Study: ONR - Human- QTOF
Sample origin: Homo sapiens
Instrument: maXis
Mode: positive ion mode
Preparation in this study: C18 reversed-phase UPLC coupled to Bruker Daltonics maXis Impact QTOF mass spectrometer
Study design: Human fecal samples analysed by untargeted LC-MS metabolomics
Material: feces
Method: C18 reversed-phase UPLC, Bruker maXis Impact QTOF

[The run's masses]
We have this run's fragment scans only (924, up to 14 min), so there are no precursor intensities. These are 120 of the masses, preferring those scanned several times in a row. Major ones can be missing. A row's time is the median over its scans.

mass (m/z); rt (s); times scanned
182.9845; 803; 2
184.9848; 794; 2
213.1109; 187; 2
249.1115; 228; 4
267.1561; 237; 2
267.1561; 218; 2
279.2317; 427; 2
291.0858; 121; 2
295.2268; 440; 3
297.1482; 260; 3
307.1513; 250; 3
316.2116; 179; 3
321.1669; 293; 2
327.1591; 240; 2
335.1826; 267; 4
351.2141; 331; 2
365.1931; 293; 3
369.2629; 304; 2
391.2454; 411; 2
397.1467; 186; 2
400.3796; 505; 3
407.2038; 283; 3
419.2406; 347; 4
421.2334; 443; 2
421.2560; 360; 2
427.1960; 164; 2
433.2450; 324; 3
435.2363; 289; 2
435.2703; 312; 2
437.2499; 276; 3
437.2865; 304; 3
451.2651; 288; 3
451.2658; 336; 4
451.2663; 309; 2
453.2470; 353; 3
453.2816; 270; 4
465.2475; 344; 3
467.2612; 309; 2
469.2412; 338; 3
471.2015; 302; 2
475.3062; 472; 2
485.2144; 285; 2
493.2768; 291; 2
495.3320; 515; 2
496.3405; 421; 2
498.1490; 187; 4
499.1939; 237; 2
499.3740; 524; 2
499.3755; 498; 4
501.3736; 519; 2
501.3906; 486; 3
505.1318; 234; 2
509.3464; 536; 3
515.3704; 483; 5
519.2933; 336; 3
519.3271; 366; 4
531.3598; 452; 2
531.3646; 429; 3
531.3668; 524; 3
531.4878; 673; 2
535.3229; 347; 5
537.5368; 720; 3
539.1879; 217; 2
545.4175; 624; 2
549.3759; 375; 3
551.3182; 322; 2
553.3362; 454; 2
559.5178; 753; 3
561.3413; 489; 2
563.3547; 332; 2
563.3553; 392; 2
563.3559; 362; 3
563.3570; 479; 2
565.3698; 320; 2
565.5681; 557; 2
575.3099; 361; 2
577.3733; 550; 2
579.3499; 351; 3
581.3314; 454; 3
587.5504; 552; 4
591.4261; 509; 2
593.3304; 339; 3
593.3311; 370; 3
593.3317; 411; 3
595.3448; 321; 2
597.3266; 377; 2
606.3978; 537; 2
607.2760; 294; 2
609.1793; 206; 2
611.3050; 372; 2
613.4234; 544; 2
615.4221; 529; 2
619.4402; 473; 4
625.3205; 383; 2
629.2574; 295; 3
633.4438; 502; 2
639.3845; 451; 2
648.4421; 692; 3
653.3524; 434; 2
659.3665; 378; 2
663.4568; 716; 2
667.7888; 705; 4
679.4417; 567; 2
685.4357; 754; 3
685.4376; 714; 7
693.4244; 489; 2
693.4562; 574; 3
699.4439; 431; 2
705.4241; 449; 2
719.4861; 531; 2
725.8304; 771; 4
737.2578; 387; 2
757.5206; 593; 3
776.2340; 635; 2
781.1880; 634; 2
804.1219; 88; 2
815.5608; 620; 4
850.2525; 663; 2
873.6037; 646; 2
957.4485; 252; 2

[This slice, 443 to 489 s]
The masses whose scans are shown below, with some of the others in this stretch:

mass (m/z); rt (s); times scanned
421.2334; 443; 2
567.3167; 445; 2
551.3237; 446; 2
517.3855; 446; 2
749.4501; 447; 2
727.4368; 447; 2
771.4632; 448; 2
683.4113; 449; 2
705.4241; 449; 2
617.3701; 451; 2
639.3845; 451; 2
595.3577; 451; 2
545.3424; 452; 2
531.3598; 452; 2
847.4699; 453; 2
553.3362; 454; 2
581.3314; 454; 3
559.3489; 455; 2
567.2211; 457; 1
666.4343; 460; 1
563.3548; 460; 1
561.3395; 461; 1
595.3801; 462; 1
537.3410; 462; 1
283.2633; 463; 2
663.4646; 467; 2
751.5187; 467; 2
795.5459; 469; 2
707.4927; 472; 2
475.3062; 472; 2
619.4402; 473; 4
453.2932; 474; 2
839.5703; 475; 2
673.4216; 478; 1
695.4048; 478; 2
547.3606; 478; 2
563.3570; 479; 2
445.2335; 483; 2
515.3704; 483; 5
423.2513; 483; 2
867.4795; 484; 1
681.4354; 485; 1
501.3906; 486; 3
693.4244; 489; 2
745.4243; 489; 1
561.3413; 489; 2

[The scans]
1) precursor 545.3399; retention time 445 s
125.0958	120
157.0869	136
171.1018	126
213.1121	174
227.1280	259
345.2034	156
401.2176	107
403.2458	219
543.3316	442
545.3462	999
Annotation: No confident match or formula.

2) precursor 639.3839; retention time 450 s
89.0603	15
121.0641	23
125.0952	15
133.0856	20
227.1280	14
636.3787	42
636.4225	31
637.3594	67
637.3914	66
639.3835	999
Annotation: Fragments with one fitting formula: 89.0603 C4H9O2+. Possible markers: 89.0603 (polyethylene glycol unit).

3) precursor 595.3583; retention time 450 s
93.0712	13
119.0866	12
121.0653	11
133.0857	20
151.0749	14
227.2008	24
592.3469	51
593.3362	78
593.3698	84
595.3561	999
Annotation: Fragments with one fitting formula: 119.0866 C9H11+, 93.0712 C7H9+.

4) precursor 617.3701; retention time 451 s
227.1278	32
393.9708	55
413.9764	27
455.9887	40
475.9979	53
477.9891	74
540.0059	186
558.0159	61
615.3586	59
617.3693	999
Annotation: Unassigned.

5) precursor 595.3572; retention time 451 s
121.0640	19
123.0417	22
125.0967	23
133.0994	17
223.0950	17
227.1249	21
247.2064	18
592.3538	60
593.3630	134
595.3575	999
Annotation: Unassigned.

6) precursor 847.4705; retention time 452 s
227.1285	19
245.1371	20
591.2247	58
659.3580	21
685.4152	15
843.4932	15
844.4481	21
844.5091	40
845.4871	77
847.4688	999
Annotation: Losses from the precursor: C6H10O5 to 685.4152.

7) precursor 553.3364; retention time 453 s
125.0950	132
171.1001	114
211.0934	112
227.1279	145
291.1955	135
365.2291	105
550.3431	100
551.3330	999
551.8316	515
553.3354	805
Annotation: Ion formula probably C28H50NaO9+.

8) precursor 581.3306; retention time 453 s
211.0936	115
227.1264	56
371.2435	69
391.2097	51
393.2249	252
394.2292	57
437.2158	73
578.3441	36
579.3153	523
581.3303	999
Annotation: Ion formula C29H50NaO10+; adduct and structure open.

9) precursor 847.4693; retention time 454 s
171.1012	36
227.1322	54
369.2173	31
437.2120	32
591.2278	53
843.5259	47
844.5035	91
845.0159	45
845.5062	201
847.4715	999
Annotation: Unknown.

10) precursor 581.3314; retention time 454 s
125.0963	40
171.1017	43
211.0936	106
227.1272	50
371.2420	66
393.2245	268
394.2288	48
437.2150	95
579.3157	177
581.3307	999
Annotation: Ion formula probably C29H50NaO10+.
Fragment ions: m/z 581.3307 C29H50NaO10+ precursor | m/z 437.2150 C21H34NaO8+ | m/z 211.0936 C9H16NaO4+ | m/z 171.1017 C9H15O3+ | m/z 125.0963 C8H13O+

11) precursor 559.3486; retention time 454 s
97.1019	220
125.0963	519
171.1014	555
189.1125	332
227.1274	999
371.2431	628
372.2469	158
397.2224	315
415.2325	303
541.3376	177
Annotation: Ion formula probably C29H51O10+.
Fragment ions: m/z 541.3376 C29H49O9+ | m/z 415.2325 C21H35O8+ | m/z 397.2224 C21H33O7+ | m/z 371.2431 C20H35O6+ | m/z 227.1274 C12H19O4+ | m/z 189.1125 C9H17O4+ | m/z 171.1014 C9H15O3+ | m/z 125.0963 C8H13O+ | m/z 97.1019 C7H13+

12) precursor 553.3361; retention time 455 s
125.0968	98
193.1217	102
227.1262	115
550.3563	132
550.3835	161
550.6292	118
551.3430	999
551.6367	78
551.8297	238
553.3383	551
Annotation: Ion formula probably C28H50NaO9+. A better scan would help confirm this. Much of the strong signal is not assigned to this ion.

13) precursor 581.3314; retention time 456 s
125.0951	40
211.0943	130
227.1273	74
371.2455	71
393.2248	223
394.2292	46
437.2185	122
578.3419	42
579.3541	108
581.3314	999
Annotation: Ion formula probably C29H50NaO10+.
Fragment ions: m/z 581.3314 C29H50NaO10+ precursor | m/z 371.2455 C20H35O6+ | m/z 227.1273 C12H19O4+ | m/z 211.0943 C9H16NaO4+ | m/z 125.0951 C8H13O+

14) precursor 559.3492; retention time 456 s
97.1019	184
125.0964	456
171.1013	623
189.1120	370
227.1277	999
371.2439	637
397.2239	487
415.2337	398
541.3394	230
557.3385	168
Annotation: Ion formula probably C29H51O10+.
Fragment ions: m/z 541.3394 C29H49O9+ | m/z 415.2337 C21H35O8+ | m/z 397.2239 C21H33O7+ | m/z 371.2439 C20H35O6+ | m/z 227.1277 C12H19O4+ | m/z 189.1120 C9H17O4+ | m/z 171.1013 C9H15O3+ | m/z 125.0964 C8H13O+ | m/z 97.1019 C7H13+

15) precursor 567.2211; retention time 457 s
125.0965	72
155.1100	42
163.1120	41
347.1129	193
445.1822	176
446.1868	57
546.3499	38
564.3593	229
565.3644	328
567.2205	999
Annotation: Ion formula probably C29H36NaO10+.

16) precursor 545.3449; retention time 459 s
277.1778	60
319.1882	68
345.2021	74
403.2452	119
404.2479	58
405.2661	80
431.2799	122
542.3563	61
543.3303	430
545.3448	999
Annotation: Ion formula probably C30H50NaO7+.

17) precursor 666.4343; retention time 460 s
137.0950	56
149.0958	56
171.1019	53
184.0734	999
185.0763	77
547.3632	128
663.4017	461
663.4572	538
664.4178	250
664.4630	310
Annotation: A weak lead: PC 25:1;O2, C33H64NO10P, [M+H]+.

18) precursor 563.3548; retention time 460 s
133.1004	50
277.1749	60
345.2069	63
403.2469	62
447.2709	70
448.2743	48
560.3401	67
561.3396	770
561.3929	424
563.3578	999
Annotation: Ion formula probably C30H52NaO8+.

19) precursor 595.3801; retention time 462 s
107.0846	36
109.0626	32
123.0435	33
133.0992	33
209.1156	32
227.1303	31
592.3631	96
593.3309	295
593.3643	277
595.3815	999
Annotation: No annotation.

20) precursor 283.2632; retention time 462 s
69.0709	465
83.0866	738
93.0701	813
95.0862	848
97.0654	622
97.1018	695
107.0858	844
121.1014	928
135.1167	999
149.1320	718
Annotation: Ion formula C18H35O2+; adduct and structure open. Class: Fatty Acyls.
Fragment ions: m/z 149.1320 C11H17+ | m/z 135.1167 C10H15+ | m/z 121.1014 C9H13+ | m/z 107.0858 C8H11+ | m/z 97.1018 C7H13+ | m/z 97.0654 C6H9O+ | m/z 95.0862 C7H11+ | m/z 93.0701 C7H9+ | m/z 83.0866 C6H11+ | m/z 69.0709 C5H9+

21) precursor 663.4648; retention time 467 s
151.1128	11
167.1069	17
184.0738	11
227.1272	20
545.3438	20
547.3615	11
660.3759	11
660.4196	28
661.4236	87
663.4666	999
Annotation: Fragments with one fitting formula: 151.1128 C10H15O+.

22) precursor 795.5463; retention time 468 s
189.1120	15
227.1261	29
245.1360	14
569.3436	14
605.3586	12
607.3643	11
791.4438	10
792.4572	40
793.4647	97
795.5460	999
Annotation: No annotation.

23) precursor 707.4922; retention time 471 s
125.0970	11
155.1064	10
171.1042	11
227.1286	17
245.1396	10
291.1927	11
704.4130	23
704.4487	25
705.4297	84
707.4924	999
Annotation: Fragments with one fitting formula: 125.0970 C8H13O+.

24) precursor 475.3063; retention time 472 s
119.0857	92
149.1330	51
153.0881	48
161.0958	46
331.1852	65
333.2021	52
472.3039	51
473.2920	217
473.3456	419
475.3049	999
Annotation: Fragments with one fitting formula: 149.1330 C11H17+, 119.0857 C9H11+.

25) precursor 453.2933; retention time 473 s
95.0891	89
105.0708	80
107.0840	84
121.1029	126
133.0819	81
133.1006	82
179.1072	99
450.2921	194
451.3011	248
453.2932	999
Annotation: Fragments with one fitting formula: 105.0708 C8H9+.

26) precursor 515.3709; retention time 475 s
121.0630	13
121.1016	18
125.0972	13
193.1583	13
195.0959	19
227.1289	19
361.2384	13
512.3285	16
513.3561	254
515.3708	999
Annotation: Ion formula probably C30H52NaO5+.

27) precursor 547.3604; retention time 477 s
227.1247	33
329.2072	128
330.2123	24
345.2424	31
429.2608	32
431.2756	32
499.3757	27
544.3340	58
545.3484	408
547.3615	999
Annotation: Ion formula probably C30H52NaO7+.

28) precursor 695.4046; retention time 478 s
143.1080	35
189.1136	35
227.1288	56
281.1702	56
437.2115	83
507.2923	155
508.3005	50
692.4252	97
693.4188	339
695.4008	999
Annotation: Fragments with one fitting formula: 143.1080 C8H15O2+.

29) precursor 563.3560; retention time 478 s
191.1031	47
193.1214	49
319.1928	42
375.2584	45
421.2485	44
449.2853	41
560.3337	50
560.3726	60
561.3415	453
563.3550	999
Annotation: Ion formula probably C30H52NaO8+. A better scan would help confirm this.

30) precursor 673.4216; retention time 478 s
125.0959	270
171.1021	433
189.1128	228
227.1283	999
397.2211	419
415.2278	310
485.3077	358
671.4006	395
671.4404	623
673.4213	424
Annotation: Unassigned.

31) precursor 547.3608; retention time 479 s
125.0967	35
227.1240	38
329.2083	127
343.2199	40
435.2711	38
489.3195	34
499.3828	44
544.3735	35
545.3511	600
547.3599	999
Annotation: Ion formula probably C30H52NaO7+. A better scan would help confirm this.

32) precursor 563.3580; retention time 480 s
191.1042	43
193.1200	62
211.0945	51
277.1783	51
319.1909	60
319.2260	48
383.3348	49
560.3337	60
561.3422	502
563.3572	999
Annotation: Ion formula probably C30H52NaO8+. A better scan would help confirm this.

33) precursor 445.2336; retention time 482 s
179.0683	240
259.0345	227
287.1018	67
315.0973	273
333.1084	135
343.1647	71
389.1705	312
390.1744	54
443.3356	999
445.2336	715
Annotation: Ion formula probably C20H39NaO7P+. Class: Organic phosphonic acids and derivatives.
Fragment ions: m/z 445.2336 C20H39NaO7P+ precursor | m/z 389.1705 C16H31NaO7P+ | m/z 333.1084 C12H23NaO7P+ | m/z 315.0973 C12H21NaO6P+ | m/z 287.1018 C11H21NaO5P+ | m/z 259.0345 C8H13NaO6P+ | m/z 179.0683 C8H12NaO3+

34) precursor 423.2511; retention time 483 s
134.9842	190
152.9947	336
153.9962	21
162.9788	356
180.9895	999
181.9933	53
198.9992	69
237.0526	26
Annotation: Tentatively dibutyl 2-dibutoxyphosphorylbutanedioate, CCCCOC(=O)CC(C(=O)OCCCC)P(=O)(OCCCC)OCCCC (C20H39O7P, [M+H]+). Class: Organic phosphonic acids and derivatives.
Fragment ions: m/z 198.9992 C4H8O7P+ | m/z 180.9895 C4H6O6P+ | m/z 162.9788 C4H4O5P+ | m/z 152.9947 C3H6O5P+ | m/z 134.9842 C3H4O4P+
Candidates for C20H39O7P [M+H]+, with the chance of each: 0.64 dibutyl 2-dibutoxyphosphorylbutanedioate, CCCCOC(=O)CC(C(=O)OCCCC)P(=O)(OCCCC)OCCCC | 0.36 not listed

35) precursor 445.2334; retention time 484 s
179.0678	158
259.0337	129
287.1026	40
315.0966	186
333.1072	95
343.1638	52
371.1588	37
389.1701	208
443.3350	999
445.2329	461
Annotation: Comes out with scan 34, and the two masses fit one molecule, C20H39O7P, as [M+H]+ there and [M+Na]+ here. The ion is then C20H39NaO7P+.

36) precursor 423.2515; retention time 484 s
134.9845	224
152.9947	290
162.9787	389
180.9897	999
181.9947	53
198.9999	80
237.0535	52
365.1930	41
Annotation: Tentatively dibutyl 2-dibutoxyphosphorylbutanedioate, CCCCOC(=O)CC(C(=O)OCCCC)P(=O)(OCCCC)OCCCC (C20H39O7P, [M+H]+).
Fragment ions: m/z 237.0535 C8H14O6P+ | m/z 198.9999 C4H8O7P+ | m/z 180.9897 C4H6O6P+ | m/z 162.9787 C4H4O5P+ | m/z 152.9947 C3H6O5P+ | m/z 134.9845 C3H4O4P+
Candidates for C20H39O7P [M+H]+, with the chance of each: 0.64 dibutyl 2-dibutoxyphosphorylbutanedioate, CCCCOC(=O)CC(C(=O)OCCCC)P(=O)(OCCCC)OCCCC | 0.36 not listed

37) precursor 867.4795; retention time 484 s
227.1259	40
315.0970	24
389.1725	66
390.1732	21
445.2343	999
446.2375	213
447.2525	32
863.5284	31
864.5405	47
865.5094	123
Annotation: Comes out with scan 34, and the two masses fit one molecule, C20H39O7P, as [M+H]+ there and [2M+Na]+ here. So this ion is probably C40H78NaO14P2+.

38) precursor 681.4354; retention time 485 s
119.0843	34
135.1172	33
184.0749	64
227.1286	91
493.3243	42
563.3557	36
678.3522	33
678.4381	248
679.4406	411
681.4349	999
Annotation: Ion formula probably C39H62NaO8+. A better scan would help confirm this.

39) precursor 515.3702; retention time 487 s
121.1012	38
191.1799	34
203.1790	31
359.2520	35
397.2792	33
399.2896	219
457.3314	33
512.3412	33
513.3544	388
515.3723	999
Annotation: Fragments with one fitting formula: 121.1012 C9H13+.

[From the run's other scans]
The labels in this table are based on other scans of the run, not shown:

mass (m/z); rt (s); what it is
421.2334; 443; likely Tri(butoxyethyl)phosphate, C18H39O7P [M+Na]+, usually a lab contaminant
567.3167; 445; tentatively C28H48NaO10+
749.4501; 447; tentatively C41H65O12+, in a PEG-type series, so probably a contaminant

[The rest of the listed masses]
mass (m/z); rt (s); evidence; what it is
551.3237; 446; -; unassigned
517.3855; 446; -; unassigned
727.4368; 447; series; probably an ethoxylated polymer, in a series 44.026 Da apart in neutral mass
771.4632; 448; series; probably an ethoxylated polymer, in a series 44.026 Da apart in neutral mass
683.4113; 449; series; probably an ethoxylated polymer, in a series 44.026 Da apart in neutral mass
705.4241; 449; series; probably an ethoxylated polymer, in a series 44.026 Da apart in neutral mass
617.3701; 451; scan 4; unassigned
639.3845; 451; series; probably an ethoxylated polymer, in a series 44.026 Da apart in neutral mass
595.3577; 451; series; probably an ethoxylated polymer, in a series 44.026 Da apart in neutral mass
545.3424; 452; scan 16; tentatively C30H50NaO7+
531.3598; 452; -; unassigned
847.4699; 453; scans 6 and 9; unassigned
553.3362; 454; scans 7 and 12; tentatively C28H50NaO9+
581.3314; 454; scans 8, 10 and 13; probably C29H50NaO10+
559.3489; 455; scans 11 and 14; tentatively C29H51O10+
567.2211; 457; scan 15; tentatively C29H36NaO10+
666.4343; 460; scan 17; tentatively PC 25:1;O2, C33H64NO10P [M+H]+
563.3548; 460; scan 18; tentatively C30H52NaO8+
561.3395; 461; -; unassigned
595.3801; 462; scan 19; unassigned
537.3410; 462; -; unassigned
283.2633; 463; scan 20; C18H35O2+
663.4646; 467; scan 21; unassigned
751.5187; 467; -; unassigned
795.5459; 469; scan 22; unassigned
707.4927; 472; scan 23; unassigned
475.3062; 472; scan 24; unassigned
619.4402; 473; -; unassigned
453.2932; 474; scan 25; unassigned
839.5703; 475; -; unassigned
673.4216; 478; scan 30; unassigned
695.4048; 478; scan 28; unassigned
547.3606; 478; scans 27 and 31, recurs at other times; tentatively C30H52NaO7+ (perhaps background, or a peak's tail)
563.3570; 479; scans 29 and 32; tentatively C30H52NaO8+
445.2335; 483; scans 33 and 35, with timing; probably [M+Na]+ of the molecule that gives 423.2513 (tentatively dibutyl 2-dibutoxyphosphorylbutanedioate), usually a lab contaminant
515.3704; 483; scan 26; tentatively C30H52NaO5+
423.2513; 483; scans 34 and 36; tentatively dibutyl 2-dibutoxyphosphorylbutanedioate, C20H39O7P [M+H]+, usually a lab contaminant
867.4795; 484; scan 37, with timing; probably [2M+Na]+ of the molecule that gives 423.2513 (tentatively dibutyl 2-dibutoxyphosphorylbutanedioate), usually a lab contaminant
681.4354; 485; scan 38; tentatively C39H62NaO8+
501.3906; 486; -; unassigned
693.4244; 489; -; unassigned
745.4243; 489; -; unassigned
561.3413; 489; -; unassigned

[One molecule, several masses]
- At 483 s, 3 masses probably come from one molecule, tentatively dibutyl 2-dibutoxyphosphorylbutanedioate (C20H39O7P), usually a lab contaminant: 423.2513 [M+H]+, 445.2335 [M+Na]+ and 867.4795 [2M+Na]+.